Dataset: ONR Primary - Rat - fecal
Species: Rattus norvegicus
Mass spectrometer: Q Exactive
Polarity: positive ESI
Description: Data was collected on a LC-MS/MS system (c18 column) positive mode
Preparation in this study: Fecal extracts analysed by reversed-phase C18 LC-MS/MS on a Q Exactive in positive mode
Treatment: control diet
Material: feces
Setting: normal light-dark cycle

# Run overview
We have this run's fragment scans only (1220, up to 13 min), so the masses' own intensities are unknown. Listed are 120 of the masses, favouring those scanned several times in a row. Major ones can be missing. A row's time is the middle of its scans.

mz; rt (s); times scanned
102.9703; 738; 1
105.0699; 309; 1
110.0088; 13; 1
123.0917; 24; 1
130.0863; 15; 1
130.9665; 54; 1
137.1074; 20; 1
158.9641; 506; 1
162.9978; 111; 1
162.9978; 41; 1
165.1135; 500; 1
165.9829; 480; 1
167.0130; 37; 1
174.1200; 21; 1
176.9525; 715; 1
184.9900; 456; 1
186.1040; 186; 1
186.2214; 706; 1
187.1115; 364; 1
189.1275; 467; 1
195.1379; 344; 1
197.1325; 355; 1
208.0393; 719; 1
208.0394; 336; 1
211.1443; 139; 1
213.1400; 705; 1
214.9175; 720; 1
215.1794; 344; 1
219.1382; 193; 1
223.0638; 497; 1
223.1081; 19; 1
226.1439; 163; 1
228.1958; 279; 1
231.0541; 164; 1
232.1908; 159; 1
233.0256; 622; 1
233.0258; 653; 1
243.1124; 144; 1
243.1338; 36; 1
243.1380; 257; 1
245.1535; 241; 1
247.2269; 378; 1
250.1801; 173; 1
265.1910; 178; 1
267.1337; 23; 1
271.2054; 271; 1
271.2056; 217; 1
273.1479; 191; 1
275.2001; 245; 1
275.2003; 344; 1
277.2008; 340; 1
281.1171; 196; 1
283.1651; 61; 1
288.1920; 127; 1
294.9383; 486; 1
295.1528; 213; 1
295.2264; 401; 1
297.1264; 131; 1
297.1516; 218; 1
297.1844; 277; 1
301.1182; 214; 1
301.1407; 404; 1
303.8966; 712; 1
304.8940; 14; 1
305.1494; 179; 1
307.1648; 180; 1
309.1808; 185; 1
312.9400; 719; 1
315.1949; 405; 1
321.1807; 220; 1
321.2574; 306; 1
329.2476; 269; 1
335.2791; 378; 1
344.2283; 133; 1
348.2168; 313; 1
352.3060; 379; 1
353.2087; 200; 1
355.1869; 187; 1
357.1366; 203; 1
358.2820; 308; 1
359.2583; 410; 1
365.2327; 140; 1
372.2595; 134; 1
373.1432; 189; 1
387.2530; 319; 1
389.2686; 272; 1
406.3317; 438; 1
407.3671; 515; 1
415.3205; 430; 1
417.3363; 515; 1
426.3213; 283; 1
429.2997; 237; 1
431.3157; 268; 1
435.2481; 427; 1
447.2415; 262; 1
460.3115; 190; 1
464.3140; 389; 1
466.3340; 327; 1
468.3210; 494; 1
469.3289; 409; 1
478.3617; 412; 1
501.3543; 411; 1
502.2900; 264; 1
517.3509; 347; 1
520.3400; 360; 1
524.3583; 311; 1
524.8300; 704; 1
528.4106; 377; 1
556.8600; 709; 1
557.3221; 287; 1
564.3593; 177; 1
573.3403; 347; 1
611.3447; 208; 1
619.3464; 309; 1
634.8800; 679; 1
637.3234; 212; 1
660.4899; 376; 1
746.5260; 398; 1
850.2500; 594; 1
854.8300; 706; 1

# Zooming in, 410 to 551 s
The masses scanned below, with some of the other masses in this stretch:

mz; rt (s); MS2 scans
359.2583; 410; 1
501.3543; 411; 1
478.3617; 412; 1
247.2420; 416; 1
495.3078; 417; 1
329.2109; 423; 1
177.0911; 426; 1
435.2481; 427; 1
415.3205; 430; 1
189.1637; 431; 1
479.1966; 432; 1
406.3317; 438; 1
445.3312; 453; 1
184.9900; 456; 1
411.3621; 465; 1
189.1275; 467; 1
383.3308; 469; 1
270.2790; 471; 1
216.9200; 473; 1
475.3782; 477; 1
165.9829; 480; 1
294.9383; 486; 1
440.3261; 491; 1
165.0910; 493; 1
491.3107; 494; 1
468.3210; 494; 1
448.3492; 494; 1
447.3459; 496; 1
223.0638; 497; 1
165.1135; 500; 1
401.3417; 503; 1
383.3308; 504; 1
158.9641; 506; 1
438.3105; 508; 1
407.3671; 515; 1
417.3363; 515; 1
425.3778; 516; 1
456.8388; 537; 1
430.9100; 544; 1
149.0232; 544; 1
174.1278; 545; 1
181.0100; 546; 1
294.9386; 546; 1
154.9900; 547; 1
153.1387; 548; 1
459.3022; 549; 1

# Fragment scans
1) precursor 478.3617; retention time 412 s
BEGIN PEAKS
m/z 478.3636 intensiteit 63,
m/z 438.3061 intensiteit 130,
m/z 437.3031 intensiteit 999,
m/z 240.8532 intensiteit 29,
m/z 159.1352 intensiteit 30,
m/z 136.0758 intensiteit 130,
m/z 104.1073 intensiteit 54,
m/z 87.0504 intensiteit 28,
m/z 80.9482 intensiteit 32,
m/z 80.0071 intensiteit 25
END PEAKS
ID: Fragments with one fitting formula: 136.0758 C8H10NO+, 104.1073 C5H14NO+.

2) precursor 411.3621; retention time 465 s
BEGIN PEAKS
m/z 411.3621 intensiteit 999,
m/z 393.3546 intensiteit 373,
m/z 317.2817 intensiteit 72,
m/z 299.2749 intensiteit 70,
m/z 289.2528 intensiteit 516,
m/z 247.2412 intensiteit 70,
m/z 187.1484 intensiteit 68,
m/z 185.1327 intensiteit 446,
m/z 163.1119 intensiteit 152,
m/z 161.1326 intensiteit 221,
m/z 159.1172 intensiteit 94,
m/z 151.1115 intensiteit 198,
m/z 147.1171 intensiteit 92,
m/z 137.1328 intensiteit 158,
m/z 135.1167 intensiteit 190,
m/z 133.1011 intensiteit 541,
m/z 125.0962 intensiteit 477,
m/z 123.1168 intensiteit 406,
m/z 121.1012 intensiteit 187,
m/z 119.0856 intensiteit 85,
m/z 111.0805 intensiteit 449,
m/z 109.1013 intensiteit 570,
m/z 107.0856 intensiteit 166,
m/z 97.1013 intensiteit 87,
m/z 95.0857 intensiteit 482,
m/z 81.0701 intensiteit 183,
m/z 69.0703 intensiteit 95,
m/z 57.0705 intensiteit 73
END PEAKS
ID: The ion is C29H47O+. Estimated probability 0.99.
Peak formulas, by exact mass: m/z 57.0705 C4H9+; m/z 69.0703 C5H9+; m/z 81.0701 C6H9+; m/z 95.0857 C7H11+; m/z 97.1013 C7H13+; m/z 107.0856 C8H11+; m/z 109.1013 C8H13+; m/z 111.0805 C7H11O+; m/z 119.0856 C9H11+; m/z 121.1012 C9H13+; m/z 123.1168 C9H15+; m/z 125.0962 C8H13O+; m/z 133.1011 C10H13+; m/z 135.1167 C10H15+; m/z 137.1328 C10H17+; m/z 147.1171 C11H15+; m/z 151.1115 C10H15O+; m/z 159.1172 C12H15+; m/z 161.1326 C12H17+; m/z 163.1119 C11H15O+; m/z 185.1327 C14H17+; m/z 187.1484 C14H19+; m/z 289.2528 C20H33O+ (loss of C9H14); m/z 299.2749 C22H35+ (loss of C7H12O); m/z 411.3621 C29H47O+ precursor

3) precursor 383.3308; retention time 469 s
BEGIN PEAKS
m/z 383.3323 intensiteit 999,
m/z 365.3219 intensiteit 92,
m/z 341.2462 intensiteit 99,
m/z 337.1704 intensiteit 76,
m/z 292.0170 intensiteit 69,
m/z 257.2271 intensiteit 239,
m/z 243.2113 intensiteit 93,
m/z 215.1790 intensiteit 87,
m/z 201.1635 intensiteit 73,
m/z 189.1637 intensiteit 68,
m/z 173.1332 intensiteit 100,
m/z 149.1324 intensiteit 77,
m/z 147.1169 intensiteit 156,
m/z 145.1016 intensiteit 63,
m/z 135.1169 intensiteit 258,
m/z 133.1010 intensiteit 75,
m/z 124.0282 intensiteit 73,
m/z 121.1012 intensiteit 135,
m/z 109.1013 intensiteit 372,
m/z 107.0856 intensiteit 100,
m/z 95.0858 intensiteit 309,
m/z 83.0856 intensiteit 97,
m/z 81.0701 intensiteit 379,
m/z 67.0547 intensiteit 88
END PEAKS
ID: The ion is C27H43O+. Estimated probability 0.99. Likely class: Steroids and steroid derivatives.
Peak formulas, by exact mass: m/z 67.0547 C5H7+; m/z 81.0701 C6H9+; m/z 83.0856 C6H11+; m/z 95.0858 C7H11+; m/z 107.0856 C8H11+; m/z 109.1013 C8H13+; m/z 121.1012 C9H13+; m/z 133.1010 C10H13+; m/z 135.1169 C10H15+; m/z 145.1016 C11H13+; m/z 147.1169 C11H15+; m/z 149.1324 C11H17+; m/z 173.1332 C13H17+; m/z 189.1637 C14H21+ (loss of C13H22O); m/z 201.1635 C15H21+ (loss of C12H22O); m/z 215.1790 C16H23+ (loss of C11H20O); m/z 243.2113 C18H27+ (loss of C9H16O); m/z 257.2271 C19H29+ (loss of C8H14O); m/z 365.3219 C27H41+ (loss of H2O); m/z 383.3323 C27H43O+ precursor

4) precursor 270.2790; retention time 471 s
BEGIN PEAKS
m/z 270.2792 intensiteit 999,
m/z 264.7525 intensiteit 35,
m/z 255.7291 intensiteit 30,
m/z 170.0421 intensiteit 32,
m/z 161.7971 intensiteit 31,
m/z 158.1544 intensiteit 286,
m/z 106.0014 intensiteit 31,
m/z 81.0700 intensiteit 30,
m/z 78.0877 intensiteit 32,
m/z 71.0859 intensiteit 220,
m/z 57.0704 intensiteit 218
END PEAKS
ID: Ion C17H36NO+, likely [M+H]+ of C17H35NO; structure open. Estimated probability 0.95.
Candidates for C17H35NO [M+H]+, with the chance of each: N,N-bis(2-ethylhexyl)formamide, CCCCC(CC)CN(C=O)CC(CC)CCCC (0.28); N,N-dioctylformamide, CCCCCCCCN(C=O)CCCCCCCC (0.06); N-octylnonanamide, CCCCCCCCNC(=O)CCCCCCCC (0.04); not listed (0.62)
Peak formulas, by exact mass: m/z 57.0704 C4H9+; m/z 71.0859 C5H11+ (loss of C12H25NO); m/z 81.0700 C6H9+; m/z 158.1544 C9H20NO+ (loss of C8H16); m/z 270.2792 C17H36NO+ precursor

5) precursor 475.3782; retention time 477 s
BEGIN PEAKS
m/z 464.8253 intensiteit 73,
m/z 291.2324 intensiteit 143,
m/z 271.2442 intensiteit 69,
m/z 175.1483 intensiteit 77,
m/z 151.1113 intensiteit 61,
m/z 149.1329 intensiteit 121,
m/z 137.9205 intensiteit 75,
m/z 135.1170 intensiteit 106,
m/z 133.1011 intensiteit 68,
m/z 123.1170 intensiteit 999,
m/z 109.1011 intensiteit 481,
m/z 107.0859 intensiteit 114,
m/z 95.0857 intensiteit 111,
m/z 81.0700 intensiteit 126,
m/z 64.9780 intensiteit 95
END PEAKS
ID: The ion is C30H51O4+. Estimated probability 0.98.
Peak formulas, by exact mass: m/z 81.0700 C6H9+; m/z 95.0857 C7H11+; m/z 107.0859 C8H11+; m/z 109.1011 C8H13+; m/z 123.1170 C9H15+; m/z 133.1011 C10H13+; m/z 135.1170 C10H15+; m/z 149.1329 C11H17+; m/z 151.1113 C10H15O+; m/z 175.1483 C13H19+; m/z 291.2324 C19H31O2+ (loss of C11H20O2)

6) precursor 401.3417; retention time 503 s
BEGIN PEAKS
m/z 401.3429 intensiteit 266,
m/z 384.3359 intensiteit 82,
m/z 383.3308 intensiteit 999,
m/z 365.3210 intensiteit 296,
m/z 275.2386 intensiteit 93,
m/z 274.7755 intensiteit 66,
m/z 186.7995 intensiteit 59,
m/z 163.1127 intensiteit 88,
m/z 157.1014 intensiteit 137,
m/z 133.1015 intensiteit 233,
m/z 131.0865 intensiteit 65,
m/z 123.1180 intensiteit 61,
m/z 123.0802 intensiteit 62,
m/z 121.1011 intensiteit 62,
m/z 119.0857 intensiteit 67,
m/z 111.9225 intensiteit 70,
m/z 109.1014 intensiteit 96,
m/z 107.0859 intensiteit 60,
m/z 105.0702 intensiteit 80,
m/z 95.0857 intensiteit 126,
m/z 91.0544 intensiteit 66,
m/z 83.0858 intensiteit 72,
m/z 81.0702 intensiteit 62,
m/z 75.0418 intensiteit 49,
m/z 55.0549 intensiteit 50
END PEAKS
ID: [M+H]+ of C27H44O2; a weak lead is 7-Oxocholesterol, CC(C)CCCC(C)C1CCC2C3C(=O)C=C4CC(O)CCC4(C)C3CCC12C or something close to it. Estimated probability 0.53. Likely class: Steroids and steroid derivatives.
Candidates for C27H44O2 [M+H]+, with the chance of each: 7-Oxocholesterol, CC(C)CCCC(C)C1CCC2C3C(=O)C=C4CC(O)CCC4(C)C3CCC12C (0.16); alfacalcidol, C=C1C(=CC=C2CCCC3(C)C2CCC3C(C)CCCC(C)C)CC(O)CC1O (0.12); cholesta-5,7-dien-3beta,25-diol, CC(CCCC(C)(C)O)C1CCC2C3=CC=C4CC(O)CCC4(C)C3CCC21C (0.06); C=C1CCC(O)CC1=CC=C1CC(O)CC2(C)C1CCC2C(C)CCCC(C)C (0.04); cholesta-5,7-dien-3beta,4beta-diol, CC(C)CCCC(C)C1CCC2C3=CC=C4C(O)C(O)CCC4(C)C3CCC21C (0.04); not listed (0.58)
Peak formulas, by exact mass: m/z 55.0549 C4H7+; m/z 81.0702 C6H9+; m/z 83.0858 C6H11+; m/z 91.0544 C7H7+; m/z 95.0857 C7H11+; m/z 105.0702 C8H9+; m/z 107.0859 C8H11+; m/z 109.1014 C8H13+; m/z 119.0857 C9H11+; m/z 121.1011 C9H13+; m/z 123.0802 C8H11O+; m/z 123.1180 C9H15+; m/z 131.0865 C10H11+; m/z 133.1015 C10H13+; m/z 157.1014 C12H13+; m/z 163.1127 C11H15O+; m/z 275.2386 C19H31O+ (loss of C8H14O); m/z 365.3210 C27H41+ (loss of 2 H2O); m/z 383.3308 C27H43O+ (loss of H2O); m/z 401.3429 C27H45O2+ precursor

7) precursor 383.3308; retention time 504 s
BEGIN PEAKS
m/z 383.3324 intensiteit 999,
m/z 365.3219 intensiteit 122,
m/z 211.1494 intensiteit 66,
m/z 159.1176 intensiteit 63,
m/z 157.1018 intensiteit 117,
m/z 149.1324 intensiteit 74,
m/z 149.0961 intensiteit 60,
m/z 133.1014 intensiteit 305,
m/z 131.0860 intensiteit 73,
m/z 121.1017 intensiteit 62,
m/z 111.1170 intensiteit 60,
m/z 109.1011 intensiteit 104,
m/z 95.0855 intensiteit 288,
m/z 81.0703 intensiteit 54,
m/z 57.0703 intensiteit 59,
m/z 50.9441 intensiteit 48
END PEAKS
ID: Elutes with scan 6, and together they fit one molecule, C27H44O2, as [M+H]+ there and [M+H-H2O]+ here. The ion is then C27H43O+.
Peak formulas, by exact mass: m/z 57.0703 C4H9+; m/z 81.0703 C6H9+; m/z 95.0855 C7H11+; m/z 109.1011 C8H13+; m/z 111.1170 C8H15+; m/z 121.1017 C9H13+; m/z 131.0860 C10H11+; m/z 133.1014 C10H13+; m/z 149.0961 C10H13O+; m/z 149.1324 C11H17+; m/z 157.1018 C12H13+; m/z 159.1176 C12H15+; m/z 211.1494 C16H19+ (loss of C11H24O); m/z 365.3219 C27H41+ (loss of H2O); m/z 383.3324 C27H43O+ precursor

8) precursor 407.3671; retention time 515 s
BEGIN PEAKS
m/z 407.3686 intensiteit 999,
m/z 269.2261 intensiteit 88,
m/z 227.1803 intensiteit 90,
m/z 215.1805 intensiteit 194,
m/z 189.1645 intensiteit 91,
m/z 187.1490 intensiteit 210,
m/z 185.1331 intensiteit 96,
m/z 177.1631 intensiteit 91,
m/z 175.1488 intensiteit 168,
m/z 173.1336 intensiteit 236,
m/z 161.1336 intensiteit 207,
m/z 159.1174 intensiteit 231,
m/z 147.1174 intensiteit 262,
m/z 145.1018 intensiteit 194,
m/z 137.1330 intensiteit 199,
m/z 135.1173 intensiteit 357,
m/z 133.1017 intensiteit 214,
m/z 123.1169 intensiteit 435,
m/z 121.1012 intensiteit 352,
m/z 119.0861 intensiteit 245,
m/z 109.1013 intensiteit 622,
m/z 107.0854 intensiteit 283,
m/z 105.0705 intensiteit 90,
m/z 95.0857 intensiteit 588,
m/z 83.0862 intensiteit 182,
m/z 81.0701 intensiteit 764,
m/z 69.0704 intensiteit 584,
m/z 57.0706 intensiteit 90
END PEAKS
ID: The ion is C30H47+. Estimated probability 0.97.
Peak formulas, by exact mass: m/z 57.0706 C4H9+; m/z 69.0704 C5H9+; m/z 81.0701 C6H9+; m/z 83.0862 C6H11+; m/z 95.0857 C7H11+; m/z 105.0705 C8H9+; m/z 107.0854 C8H11+; m/z 109.1013 C8H13+; m/z 119.0861 C9H11+; m/z 121.1012 C9H13+; m/z 123.1169 C9H15+; m/z 133.1017 C10H13+; m/z 135.1173 C10H15+; m/z 137.1330 C10H17+; m/z 145.1018 C11H13+; m/z 147.1174 C11H15+; m/z 159.1174 C12H15+; m/z 161.1336 C12H17+; m/z 173.1336 C13H17+; m/z 175.1488 C13H19+; m/z 177.1631 C13H21+; m/z 185.1331 C14H17+; m/z 187.1490 C14H19+; m/z 189.1645 C14H21+; m/z 215.1805 C16H23+ (loss of C14H24); m/z 227.1803 C17H23+ (loss of C13H24); m/z 269.2261 C20H29+ (loss of C10H18); m/z 407.3686 C30H47+ precursor

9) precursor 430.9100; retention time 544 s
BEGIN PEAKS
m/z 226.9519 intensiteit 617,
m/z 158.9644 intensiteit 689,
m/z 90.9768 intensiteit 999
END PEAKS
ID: Reads as salt cluster ion. Estimated probability 0.80.

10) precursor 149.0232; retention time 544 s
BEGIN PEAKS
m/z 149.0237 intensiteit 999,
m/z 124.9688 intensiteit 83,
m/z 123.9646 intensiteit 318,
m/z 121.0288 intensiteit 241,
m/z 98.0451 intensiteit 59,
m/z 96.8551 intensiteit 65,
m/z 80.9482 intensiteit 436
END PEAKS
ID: The ion is C8H5O3+. A better scan would help confirm this.

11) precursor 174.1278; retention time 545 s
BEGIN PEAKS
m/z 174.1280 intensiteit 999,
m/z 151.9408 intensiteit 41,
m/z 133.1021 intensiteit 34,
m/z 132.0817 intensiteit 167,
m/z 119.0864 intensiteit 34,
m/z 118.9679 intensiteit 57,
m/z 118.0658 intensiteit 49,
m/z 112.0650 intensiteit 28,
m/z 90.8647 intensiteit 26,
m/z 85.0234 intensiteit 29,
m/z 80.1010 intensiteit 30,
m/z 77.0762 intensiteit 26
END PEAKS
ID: Ion C12H16N+, likely [M+H]+ of C12H15N; structure open. Estimated probability 0.86.
Candidates for C12H15N [M+H]+, with the chance of each: 1-Butyl-1H-indole, CCCCn1ccc2ccccc21 (0.11); 2-(3-methylhexa-1,5-dien-2-yl)pyridine, C=CCC(C)C(=C)c1ccccn1 (0.05); not listed (0.84)
Peak formulas, by exact mass: m/z 118.0658 C8H8N+ (loss of C4H8); m/z 119.0864 C9H11+ (loss of C3H5N); m/z 132.0817 C9H10N+ (loss of C3H6); m/z 133.1021 C10H13+ (loss of C2H3N); m/z 174.1280 C12H16N+ precursor

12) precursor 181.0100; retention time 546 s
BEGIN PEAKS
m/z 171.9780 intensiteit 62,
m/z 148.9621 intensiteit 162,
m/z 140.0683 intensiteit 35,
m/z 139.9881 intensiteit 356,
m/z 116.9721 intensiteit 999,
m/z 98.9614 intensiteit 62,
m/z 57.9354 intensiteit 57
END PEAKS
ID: Reads as inorganic or metal-containing ion. Estimated probability 0.80.

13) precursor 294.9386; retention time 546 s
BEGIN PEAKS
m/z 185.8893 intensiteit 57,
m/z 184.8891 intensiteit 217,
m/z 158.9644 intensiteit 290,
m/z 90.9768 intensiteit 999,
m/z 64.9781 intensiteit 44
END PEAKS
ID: Reads as salt cluster ion. Estimated probability 0.80.

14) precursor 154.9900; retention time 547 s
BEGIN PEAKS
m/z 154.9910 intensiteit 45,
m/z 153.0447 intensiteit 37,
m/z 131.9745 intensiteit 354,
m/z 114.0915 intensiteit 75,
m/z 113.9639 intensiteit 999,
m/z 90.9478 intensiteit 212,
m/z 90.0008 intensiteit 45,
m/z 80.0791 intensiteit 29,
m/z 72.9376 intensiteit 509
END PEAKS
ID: Reads as inorganic or metal-containing ion. Estimated probability 0.80.

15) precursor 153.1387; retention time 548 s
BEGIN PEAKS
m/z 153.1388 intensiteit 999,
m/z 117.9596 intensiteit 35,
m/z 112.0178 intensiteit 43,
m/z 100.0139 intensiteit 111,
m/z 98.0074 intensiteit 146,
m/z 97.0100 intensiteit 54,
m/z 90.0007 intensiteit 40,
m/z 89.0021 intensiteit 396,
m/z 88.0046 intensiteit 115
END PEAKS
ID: Ion formula probably C9H17N2+. Another ion of the same compound would help confirm this.

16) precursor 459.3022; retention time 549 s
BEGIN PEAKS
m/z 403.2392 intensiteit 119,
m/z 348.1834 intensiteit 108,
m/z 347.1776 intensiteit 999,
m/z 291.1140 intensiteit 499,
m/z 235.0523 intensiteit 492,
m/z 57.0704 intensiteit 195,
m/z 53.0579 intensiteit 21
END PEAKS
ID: Ion C28H44O3P+, likely [M+H]+ of C28H43O3P; structure open. Estimated probability 0.90.
Candidates for C28H43O3P [M+H]+, with the chance of each: bis(2,4-ditert-butylphenyl) hydrogen phosphite, CC(C)(C)c1ccc(OP(O)Oc2ccc(C(C)(C)C)cc2C(C)(C)C)c(C(C)(C)C)c1 (0.49); bis(3,5-ditert-butylphenyl) hydrogen phosphite, CC(C)(C)c1cc(OP(O)Oc2cc(C(C)(C)C)cc(C(C)(C)C)c2)cc(C(C)(C)C)c1 (0.03); bis(3,4-ditert-butylphenyl) hydrogen phosphite, CC(C)(C)c1ccc(OP(O)Oc2ccc(C(C)(C)C)c(C(C)(C)C)c2)cc1C(C)(C)C (0.03); not listed (0.45)
Peak formulas, by exact mass: m/z 57.0704 C4H9+; m/z 235.0523 C12H12O3P+; m/z 291.1140 C16H20O3P+ (loss of C12H24); m/z 347.1776 C20H28O3P+ (loss of C8H16); m/z 403.2392 C24H36O3P+ (loss of C4H8)

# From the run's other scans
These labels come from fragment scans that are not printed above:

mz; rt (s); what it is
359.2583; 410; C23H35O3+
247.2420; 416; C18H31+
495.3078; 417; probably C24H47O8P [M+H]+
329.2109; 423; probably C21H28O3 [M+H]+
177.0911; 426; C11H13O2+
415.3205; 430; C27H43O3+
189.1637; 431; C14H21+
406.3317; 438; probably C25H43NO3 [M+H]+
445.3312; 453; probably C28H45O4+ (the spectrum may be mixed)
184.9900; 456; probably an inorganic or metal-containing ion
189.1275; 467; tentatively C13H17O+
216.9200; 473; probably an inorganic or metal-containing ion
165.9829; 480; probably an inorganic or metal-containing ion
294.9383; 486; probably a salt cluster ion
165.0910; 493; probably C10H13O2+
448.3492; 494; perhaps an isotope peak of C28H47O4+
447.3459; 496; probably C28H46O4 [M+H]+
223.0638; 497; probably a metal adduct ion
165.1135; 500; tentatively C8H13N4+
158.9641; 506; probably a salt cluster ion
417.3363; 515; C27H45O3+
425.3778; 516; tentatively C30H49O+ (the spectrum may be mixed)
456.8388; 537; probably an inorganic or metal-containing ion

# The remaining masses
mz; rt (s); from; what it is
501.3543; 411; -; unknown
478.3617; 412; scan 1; unknown
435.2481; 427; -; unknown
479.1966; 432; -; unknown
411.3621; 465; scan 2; C29H47O+
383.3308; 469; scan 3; C27H43O+
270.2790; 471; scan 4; probably C17H35NO [M+H]+
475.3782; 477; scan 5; C30H51O4+
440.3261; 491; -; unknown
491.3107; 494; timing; probably [M+2Na-H]+ of the molecule that gives 447.3459 (C28H46O4)
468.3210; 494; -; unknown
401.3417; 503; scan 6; tentatively 7-Oxocholesterol or an isomer, C27H44O2 [M+H]+
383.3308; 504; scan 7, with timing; probably [M+H-H2O]+ of the molecule that gives 401.3417 (tentatively 7-Oxocholesterol or an isomer)
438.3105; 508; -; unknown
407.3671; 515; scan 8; C30H47+
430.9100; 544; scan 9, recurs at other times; probably a salt cluster ion (perhaps background, or a peak's tail)
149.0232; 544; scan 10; probably C8H5O3+
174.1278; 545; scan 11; probably C12H15N [M+H]+
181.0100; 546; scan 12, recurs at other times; probably an inorganic or metal-containing ion (perhaps background, or a peak's tail)
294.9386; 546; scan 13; probably a salt cluster ion
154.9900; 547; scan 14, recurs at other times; probably an inorganic or metal-containing ion (perhaps background, or a peak's tail)
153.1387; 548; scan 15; tentatively C9H17N2+
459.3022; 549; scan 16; probably C28H43O3P [M+H]+

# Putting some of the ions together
- At 496 s, 2 masses probably come from one molecule, C28H46O4: 447.3459 [M+H]+ and 491.3107 [M+2Na-H]+.
- At 503 s, 2 masses probably come from one molecule, tentatively 7-Oxocholesterol or an isomer (C27H44O2): 401.3417 [M+H]+ and 383.3308 [M+H-H2O]+.